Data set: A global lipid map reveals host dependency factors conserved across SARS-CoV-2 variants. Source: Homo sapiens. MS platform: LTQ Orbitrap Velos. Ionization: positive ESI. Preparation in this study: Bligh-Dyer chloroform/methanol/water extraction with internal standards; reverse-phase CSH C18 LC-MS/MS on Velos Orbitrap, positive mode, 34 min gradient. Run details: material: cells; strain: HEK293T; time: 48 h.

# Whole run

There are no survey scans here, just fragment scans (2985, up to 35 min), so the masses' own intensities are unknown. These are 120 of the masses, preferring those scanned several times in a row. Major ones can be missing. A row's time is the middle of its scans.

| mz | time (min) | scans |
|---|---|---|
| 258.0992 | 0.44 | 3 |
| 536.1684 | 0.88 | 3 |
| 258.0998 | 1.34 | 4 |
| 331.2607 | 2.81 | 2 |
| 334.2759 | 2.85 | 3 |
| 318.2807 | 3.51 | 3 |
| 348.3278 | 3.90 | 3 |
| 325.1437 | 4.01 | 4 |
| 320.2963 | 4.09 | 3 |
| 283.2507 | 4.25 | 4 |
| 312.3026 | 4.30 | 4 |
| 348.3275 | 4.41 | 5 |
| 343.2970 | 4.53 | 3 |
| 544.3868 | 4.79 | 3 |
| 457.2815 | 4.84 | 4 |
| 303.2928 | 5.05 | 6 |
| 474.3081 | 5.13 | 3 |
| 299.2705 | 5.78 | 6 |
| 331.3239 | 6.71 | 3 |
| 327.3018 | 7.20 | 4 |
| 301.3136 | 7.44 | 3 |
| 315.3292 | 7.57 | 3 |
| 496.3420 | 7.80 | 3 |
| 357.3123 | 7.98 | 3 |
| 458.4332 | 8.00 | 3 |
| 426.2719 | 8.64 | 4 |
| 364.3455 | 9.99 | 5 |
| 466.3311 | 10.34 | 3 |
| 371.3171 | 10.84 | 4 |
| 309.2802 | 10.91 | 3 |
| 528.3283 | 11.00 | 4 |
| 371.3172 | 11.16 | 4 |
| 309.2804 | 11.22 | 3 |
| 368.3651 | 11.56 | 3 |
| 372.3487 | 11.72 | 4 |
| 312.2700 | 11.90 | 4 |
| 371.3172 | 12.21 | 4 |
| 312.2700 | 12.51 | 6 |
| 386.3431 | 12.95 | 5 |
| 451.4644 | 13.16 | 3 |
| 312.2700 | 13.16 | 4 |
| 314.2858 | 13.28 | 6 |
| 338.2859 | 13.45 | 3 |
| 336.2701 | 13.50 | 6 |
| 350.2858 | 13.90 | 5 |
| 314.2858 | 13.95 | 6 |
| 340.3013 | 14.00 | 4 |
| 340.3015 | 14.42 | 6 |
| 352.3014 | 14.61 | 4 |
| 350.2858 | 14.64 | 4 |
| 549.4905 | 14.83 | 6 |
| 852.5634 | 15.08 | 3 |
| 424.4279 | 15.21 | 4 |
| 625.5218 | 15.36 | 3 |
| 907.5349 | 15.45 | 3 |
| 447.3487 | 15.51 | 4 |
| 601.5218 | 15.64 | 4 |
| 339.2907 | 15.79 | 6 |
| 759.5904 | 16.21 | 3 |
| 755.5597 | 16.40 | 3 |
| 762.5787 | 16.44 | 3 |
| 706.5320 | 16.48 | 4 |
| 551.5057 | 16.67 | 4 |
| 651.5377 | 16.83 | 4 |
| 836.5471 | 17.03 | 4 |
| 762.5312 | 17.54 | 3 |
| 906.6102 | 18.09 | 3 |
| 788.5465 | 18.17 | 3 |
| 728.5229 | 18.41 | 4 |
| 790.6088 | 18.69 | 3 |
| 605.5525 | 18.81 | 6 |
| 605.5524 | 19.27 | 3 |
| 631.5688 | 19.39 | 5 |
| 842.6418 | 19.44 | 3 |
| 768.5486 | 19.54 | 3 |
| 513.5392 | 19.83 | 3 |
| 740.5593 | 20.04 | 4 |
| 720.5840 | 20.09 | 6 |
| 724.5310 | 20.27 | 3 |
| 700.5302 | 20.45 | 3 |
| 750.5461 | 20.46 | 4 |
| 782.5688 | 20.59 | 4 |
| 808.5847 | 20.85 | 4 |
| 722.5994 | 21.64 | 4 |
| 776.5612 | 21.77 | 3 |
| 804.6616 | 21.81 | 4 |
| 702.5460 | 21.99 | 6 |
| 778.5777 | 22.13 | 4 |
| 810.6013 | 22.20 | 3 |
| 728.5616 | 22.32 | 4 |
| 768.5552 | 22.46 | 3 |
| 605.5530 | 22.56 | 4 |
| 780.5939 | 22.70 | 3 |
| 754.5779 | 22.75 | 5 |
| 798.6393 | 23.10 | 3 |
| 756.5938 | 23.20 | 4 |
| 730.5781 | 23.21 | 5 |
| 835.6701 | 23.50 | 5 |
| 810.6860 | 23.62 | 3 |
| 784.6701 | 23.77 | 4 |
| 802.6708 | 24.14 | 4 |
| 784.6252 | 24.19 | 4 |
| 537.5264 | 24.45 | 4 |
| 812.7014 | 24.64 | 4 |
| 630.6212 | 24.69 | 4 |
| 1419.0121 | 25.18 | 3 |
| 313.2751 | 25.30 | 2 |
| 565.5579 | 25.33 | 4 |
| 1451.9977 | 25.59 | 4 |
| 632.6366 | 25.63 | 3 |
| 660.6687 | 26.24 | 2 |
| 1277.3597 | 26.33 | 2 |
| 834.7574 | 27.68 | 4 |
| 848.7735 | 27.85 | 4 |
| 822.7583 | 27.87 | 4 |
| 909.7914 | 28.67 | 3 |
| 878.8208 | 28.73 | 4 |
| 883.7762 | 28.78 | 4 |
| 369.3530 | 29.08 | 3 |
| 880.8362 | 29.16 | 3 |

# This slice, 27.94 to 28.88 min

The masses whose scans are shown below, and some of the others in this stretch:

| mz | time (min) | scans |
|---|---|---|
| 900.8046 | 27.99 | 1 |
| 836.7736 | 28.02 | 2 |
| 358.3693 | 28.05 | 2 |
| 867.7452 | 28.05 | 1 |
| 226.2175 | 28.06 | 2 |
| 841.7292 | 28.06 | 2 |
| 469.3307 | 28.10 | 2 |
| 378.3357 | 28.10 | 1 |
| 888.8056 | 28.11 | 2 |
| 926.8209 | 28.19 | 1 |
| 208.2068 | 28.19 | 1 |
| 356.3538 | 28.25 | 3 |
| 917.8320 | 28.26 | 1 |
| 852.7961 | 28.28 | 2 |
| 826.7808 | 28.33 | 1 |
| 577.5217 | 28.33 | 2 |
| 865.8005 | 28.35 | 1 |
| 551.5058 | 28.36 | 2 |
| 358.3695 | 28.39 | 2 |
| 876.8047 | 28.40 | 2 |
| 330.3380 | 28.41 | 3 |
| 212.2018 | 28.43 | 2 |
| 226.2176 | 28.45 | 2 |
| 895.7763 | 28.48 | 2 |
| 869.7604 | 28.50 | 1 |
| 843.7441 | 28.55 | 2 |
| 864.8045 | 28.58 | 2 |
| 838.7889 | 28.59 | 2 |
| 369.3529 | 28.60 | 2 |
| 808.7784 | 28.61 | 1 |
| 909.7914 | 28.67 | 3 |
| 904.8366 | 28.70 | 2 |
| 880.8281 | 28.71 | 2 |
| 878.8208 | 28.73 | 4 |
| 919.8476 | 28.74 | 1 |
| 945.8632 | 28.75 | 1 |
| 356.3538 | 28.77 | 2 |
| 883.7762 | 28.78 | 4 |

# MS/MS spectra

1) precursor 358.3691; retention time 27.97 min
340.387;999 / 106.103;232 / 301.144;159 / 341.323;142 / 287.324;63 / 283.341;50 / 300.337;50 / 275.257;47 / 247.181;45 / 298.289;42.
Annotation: Tentative composition C22H48NO2+. Much of the strong signal is not assigned to this ion.

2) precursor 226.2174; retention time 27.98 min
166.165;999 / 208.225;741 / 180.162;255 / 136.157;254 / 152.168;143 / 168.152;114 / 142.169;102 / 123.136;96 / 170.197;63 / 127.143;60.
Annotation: Tentative composition C14H28NO+. This scan alone may not settle the call. Much of the strong signal is not assigned to this ion.

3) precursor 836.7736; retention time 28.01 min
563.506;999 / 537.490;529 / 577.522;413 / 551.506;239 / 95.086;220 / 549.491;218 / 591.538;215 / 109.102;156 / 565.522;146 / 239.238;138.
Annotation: Lipid: TG 49:1 (C52H98O6, [M+NH4]+).
Annotated peaks: 95.086: C7H11+; 109.102: C8H13+; 239.238: C16H31O+; 537.490: C34H65O4+; 549.491: C35H65O4+; 551.506: C35H67O4+; 563.506: C36H67O4+; 565.522: C36H69O4+; 577.522: C37H69O4+; 591.538: C38H71O4+

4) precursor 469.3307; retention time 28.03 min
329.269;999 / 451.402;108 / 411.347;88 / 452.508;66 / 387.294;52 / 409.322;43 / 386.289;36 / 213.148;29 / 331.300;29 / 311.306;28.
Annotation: Likely formula C28H46O4 ([M+Na]+, ion C28H46NaO4+). This scan alone may not settle the call. (p = 0.73).
Annotated peaks: 329.269: C19H37O4+ loss of C9H9Na

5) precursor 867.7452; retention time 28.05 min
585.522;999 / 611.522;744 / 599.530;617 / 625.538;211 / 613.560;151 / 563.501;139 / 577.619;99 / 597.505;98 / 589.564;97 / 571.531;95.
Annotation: Composition C54H100NaO6+; not identified further. This scan alone may not settle the call.

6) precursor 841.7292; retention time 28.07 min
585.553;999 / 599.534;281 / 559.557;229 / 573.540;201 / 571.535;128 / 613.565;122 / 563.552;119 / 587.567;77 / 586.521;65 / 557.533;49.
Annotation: Comes out with scan 3, and the two masses fit one molecule, C52H98O6, as [M+NH4]+ there and [M+Na]+ here. That would make the ion C52H98NaO6+.

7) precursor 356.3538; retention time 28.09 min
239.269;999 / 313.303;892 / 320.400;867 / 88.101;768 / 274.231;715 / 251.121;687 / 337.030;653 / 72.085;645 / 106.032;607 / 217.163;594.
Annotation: Composition C22H46NO2+; not identified further. Much of the strong signal is not assigned to this ion.

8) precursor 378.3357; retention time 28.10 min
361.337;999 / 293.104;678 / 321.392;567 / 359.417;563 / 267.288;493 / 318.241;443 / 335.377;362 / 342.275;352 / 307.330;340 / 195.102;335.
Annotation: Composition C22H45NNaO2+; not identified further. This ion alone may not settle the call. Much of the strong signal is not assigned to this ion.

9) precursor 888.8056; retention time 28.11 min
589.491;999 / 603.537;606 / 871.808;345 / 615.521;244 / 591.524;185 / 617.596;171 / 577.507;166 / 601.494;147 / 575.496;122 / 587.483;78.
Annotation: Composition C56H106NO6+; not identified further.

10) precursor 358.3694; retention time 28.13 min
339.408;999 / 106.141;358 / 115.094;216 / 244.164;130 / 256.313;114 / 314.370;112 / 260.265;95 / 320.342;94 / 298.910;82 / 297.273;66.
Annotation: Tentative composition C22H48NO2+. Much of the strong signal is not assigned to this ion.

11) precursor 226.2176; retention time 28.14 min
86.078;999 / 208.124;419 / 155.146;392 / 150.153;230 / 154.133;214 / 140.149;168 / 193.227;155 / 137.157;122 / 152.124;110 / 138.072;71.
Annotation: Composition C14H28NO+; not identified further. This scan alone may not settle the call. Much of the strong signal is not assigned to this ion.

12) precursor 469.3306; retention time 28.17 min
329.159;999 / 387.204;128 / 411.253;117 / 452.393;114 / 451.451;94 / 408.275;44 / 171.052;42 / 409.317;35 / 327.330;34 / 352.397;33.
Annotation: Tentative composition C28H46NaO4+. This scan alone may not settle the call. Much of the strong signal is not assigned to this ion.

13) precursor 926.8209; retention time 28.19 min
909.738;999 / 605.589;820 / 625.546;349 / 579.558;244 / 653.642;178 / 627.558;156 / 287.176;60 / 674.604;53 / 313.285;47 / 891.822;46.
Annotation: Composition C59H108NO6+; not identified further.

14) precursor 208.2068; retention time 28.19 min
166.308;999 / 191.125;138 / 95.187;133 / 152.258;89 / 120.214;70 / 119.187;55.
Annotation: Composition C14H26N+; not identified further. This scan alone may not settle the call. Much of the strong signal is not assigned to this ion.

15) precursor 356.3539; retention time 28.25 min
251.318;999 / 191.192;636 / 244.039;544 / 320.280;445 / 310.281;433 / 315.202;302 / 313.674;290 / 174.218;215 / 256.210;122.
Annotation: Composition C22H46NO2+; not identified further. Much of the strong signal is not assigned to this ion.

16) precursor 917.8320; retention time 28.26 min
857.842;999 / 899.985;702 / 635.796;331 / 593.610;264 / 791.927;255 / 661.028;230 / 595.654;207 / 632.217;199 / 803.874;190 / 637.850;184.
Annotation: Tentative composition C57H109N2O6+. This ion alone may not settle the call.

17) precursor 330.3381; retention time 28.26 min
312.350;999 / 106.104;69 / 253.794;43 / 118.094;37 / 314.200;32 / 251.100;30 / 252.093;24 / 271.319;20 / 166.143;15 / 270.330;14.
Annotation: Tentative composition C20H44NO2+. Much of the strong signal is not assigned to this ion.

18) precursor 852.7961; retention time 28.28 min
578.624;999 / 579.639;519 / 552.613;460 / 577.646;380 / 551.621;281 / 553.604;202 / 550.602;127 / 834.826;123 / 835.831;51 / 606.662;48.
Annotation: Tentative composition C53H104NO6+. What was isolated is the M+2 isotope of that ion.

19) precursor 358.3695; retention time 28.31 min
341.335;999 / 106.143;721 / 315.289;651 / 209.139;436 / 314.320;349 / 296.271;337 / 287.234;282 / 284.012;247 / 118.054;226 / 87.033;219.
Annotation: Composition C22H48NO2+; not identified further.

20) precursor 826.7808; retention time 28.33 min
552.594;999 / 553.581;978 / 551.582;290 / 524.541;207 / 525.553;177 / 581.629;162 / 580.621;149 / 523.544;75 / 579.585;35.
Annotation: Tentative composition C51H102NO6+. What was isolated is the M+2 isotope of that ion.

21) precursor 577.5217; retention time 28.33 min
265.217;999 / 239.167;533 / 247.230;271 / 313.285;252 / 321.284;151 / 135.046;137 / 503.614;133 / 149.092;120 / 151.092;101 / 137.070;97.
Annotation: Tentative composition C37H69O4+.

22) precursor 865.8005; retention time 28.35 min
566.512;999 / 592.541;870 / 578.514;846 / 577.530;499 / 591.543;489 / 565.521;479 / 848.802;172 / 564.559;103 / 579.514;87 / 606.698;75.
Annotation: Tentative composition C53H105N2O6+.

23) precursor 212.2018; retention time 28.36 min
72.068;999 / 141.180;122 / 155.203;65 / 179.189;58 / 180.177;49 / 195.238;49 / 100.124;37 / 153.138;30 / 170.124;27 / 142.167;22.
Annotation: Tentative composition C13H26NO+. Much of the strong signal is not assigned to this ion.

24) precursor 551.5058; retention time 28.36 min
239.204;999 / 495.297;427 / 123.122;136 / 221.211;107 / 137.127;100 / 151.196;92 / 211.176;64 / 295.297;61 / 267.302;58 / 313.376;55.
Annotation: Tentative composition C35H67O4+. This scan alone may not settle the call.

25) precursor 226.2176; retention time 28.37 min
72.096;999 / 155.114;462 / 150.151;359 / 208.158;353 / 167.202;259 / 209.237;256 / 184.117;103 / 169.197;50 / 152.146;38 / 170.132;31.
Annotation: Tentative composition C14H28NO+. This scan alone may not settle the call. Much of the strong signal is not assigned to this ion.

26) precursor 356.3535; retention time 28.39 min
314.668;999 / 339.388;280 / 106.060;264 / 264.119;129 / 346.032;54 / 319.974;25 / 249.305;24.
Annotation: Tentative composition C22H46NO2+. Much of the strong signal is not assigned to this ion.

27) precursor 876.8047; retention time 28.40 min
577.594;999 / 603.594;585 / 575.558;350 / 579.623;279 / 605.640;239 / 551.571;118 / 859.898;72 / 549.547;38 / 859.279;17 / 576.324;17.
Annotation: Composition C55H106NO6+; not identified further. This scan alone may not settle the call.

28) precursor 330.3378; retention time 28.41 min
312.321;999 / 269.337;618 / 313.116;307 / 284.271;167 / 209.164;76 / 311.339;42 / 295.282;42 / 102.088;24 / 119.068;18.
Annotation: Tentative composition C20H44NO2+. Much of the strong signal is not assigned to this ion.

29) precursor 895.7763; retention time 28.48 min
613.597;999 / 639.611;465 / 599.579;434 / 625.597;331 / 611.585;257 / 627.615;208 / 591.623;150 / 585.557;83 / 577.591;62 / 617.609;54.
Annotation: Composition C56H104NaO6+; not identified further. This scan alone may not settle the call.

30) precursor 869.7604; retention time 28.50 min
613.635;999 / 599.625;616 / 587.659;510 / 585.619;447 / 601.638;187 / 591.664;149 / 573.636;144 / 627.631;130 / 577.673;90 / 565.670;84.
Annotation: Composition C54H102NaO6+; not identified further. This scan alone may not settle the call.

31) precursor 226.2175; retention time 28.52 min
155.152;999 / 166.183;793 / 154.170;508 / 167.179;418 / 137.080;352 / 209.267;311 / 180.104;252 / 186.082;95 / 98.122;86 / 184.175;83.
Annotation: Tentative composition C14H28NO+. This scan alone may not settle the call. Much of the strong signal is not assigned to this ion.

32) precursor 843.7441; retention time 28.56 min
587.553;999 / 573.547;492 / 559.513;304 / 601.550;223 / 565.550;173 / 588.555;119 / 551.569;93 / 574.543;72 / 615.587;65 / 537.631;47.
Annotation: Composition C52H100NaO6+; not identified further. This scan alone may not settle the call.

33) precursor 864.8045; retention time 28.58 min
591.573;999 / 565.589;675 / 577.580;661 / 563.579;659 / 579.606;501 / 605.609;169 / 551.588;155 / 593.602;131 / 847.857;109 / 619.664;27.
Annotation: Composition C54H106NO6+; not identified further. This scan alone may not settle the call.

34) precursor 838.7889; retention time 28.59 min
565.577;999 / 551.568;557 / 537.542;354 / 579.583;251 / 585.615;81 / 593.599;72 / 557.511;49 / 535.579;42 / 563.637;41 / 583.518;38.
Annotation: Tentative composition C52H104NO6+.

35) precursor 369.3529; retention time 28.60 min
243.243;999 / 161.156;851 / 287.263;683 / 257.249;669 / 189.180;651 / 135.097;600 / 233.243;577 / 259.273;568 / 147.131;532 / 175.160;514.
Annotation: Composition C27H45+; not identified further. This scan alone may not settle the call. Much of the strong signal is not assigned to this ion.

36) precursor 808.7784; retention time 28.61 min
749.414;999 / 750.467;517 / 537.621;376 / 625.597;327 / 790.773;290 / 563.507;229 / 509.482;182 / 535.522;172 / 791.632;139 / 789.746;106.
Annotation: Tentative composition C51H102NO5+.

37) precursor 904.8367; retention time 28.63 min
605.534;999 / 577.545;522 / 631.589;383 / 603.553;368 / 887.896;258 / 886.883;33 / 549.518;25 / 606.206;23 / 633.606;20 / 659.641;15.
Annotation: Tentative composition C57H110NO6+.

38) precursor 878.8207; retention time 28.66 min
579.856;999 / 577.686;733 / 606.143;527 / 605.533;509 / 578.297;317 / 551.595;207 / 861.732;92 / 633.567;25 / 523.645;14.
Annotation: Tentative composition C55H108NO6+. Much of the strong signal is not assigned to this ion.

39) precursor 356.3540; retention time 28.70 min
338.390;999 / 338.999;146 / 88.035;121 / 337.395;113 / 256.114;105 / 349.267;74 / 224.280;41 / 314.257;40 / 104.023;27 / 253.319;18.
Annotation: Tentative composition C22H46NO2+. Much of the strong signal is not assigned to this ion.

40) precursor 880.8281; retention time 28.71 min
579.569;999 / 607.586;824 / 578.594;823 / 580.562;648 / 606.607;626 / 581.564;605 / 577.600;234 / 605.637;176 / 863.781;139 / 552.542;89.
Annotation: Tentative composition C55H108NO6+. What was isolated is the M+2 isotope of that ion.

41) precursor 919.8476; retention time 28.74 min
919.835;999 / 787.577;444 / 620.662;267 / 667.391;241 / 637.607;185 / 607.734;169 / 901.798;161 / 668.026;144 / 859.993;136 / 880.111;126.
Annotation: Tentative composition C57H111N2O6+. This ion alone may not settle the call.

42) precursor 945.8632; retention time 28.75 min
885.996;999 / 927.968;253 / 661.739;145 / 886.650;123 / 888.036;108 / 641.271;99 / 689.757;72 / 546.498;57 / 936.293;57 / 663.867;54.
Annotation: Tentative composition C59H113N2O6+. This ion alone may not settle the call.

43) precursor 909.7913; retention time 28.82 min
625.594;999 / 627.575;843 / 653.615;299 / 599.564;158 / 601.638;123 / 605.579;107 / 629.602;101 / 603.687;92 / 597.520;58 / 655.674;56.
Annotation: Likely formula C57H106O6 ([M+Na]+, ion C57H106NaO6+). This scan alone may not settle the call. (p = 0.92).
Annotated peaks: 599.564: C37H75O5+; 625.594: C43H77O2+; 627.575: C42H75O3+; 655.674: C44H88NaO+

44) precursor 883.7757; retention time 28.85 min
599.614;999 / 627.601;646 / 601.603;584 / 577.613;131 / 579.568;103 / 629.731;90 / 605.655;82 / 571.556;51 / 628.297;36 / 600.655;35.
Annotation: Composition C55H104NaO6+; not identified further. This scan alone may not settle the call.

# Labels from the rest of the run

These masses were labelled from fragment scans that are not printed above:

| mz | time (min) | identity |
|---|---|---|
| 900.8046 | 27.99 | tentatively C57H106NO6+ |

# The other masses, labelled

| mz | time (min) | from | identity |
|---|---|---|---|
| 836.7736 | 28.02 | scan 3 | TG 49:1, C52H98O6 [M+NH4]+ |
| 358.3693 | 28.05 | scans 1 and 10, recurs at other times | tentatively C22H48NO2+ (the spectrum may be mixed) (perhaps background, or a peak's tail) |
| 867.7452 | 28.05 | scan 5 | probably C54H100NaO6+ |
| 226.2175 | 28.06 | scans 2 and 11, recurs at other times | tentatively C14H28NO+ (the spectrum may be mixed) (perhaps background, or a peak's tail) |
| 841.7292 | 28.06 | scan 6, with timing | probably [M+Na]+ of the molecule that gives 836.7736 (TG 49:1) |
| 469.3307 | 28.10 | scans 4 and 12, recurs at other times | probably C28H46O4 [M+Na]+ (perhaps background, or a peak's tail) |
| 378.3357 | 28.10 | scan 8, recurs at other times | probably C22H45NNaO2+ (the spectrum may be mixed) (perhaps background, or a peak's tail) |
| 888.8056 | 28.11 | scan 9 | probably C56H106NO6+ |
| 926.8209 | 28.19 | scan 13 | probably C59H108NO6+ |
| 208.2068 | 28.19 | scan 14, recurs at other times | probably C14H26N+ (the spectrum may be mixed) (perhaps background, or a peak's tail) |
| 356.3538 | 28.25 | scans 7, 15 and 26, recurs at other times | probably C22H46NO2+ (the spectrum may be mixed) (perhaps background, or a peak's tail) |
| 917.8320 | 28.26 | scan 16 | tentatively C57H109N2O6+ |
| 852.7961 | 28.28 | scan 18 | perhaps an isotope peak of C53H104NO6+ |
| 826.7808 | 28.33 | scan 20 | perhaps an isotope peak of C51H102NO6+ |
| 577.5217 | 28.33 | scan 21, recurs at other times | tentatively C37H69O4+ (perhaps background, or a peak's tail) |
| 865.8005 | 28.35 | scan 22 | tentatively C53H105N2O6+ |
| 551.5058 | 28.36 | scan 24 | tentatively C35H67O4+ |
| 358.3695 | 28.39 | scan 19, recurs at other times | probably C22H48NO2+ (perhaps background, or a peak's tail) |
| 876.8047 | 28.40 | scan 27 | probably C55H106NO6+ |
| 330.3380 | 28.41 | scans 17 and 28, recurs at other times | tentatively C20H44NO2+ (the spectrum may be mixed) (perhaps background, or a peak's tail) |
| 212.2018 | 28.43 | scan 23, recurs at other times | tentatively C13H26NO+ (the spectrum may be mixed) (perhaps background, or a peak's tail) |
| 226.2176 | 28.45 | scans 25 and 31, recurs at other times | tentatively C14H28NO+ (the spectrum may be mixed) (perhaps background, or a peak's tail) |
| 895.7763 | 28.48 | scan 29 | probably C56H104NaO6+ |
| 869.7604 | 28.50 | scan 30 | probably C54H102NaO6+ |
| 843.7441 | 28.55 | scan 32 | probably C52H100NaO6+ |
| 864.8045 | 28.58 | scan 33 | probably C54H106NO6+ |
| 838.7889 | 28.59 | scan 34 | tentatively C52H104NO6+ |
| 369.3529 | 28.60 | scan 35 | probably C27H45+ (the spectrum may be mixed) |
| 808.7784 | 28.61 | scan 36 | tentatively C51H102NO5+ |
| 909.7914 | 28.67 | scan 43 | probably C57H106O6 [M+Na]+ |
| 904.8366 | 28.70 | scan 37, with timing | probably [M+NH4]+ of the molecule that gives 909.7914 (C57H106O6) |
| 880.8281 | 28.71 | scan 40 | perhaps an isotope peak of C55H108NO6+ |
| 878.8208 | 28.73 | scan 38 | tentatively C55H108NO6+ (the spectrum may be mixed) |
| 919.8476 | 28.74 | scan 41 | tentatively C57H111N2O6+ |
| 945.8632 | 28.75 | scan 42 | tentatively C59H113N2O6+ |
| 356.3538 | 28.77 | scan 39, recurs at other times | tentatively C22H46NO2+ (the spectrum may be mixed) (perhaps background, or a peak's tail) |
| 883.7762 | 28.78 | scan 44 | probably C55H104NaO6+ |

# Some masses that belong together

- At 28.02 min, 2 masses probably come from one molecule, TG 49:1 (C52H98O6): 836.7736 [M+NH4]+ and 841.7292 [M+Na]+.
- At 28.67 min, 2 masses probably come from one molecule, C57H106O6: 909.7914 [M+Na]+ and 904.8366 [M+NH4]+.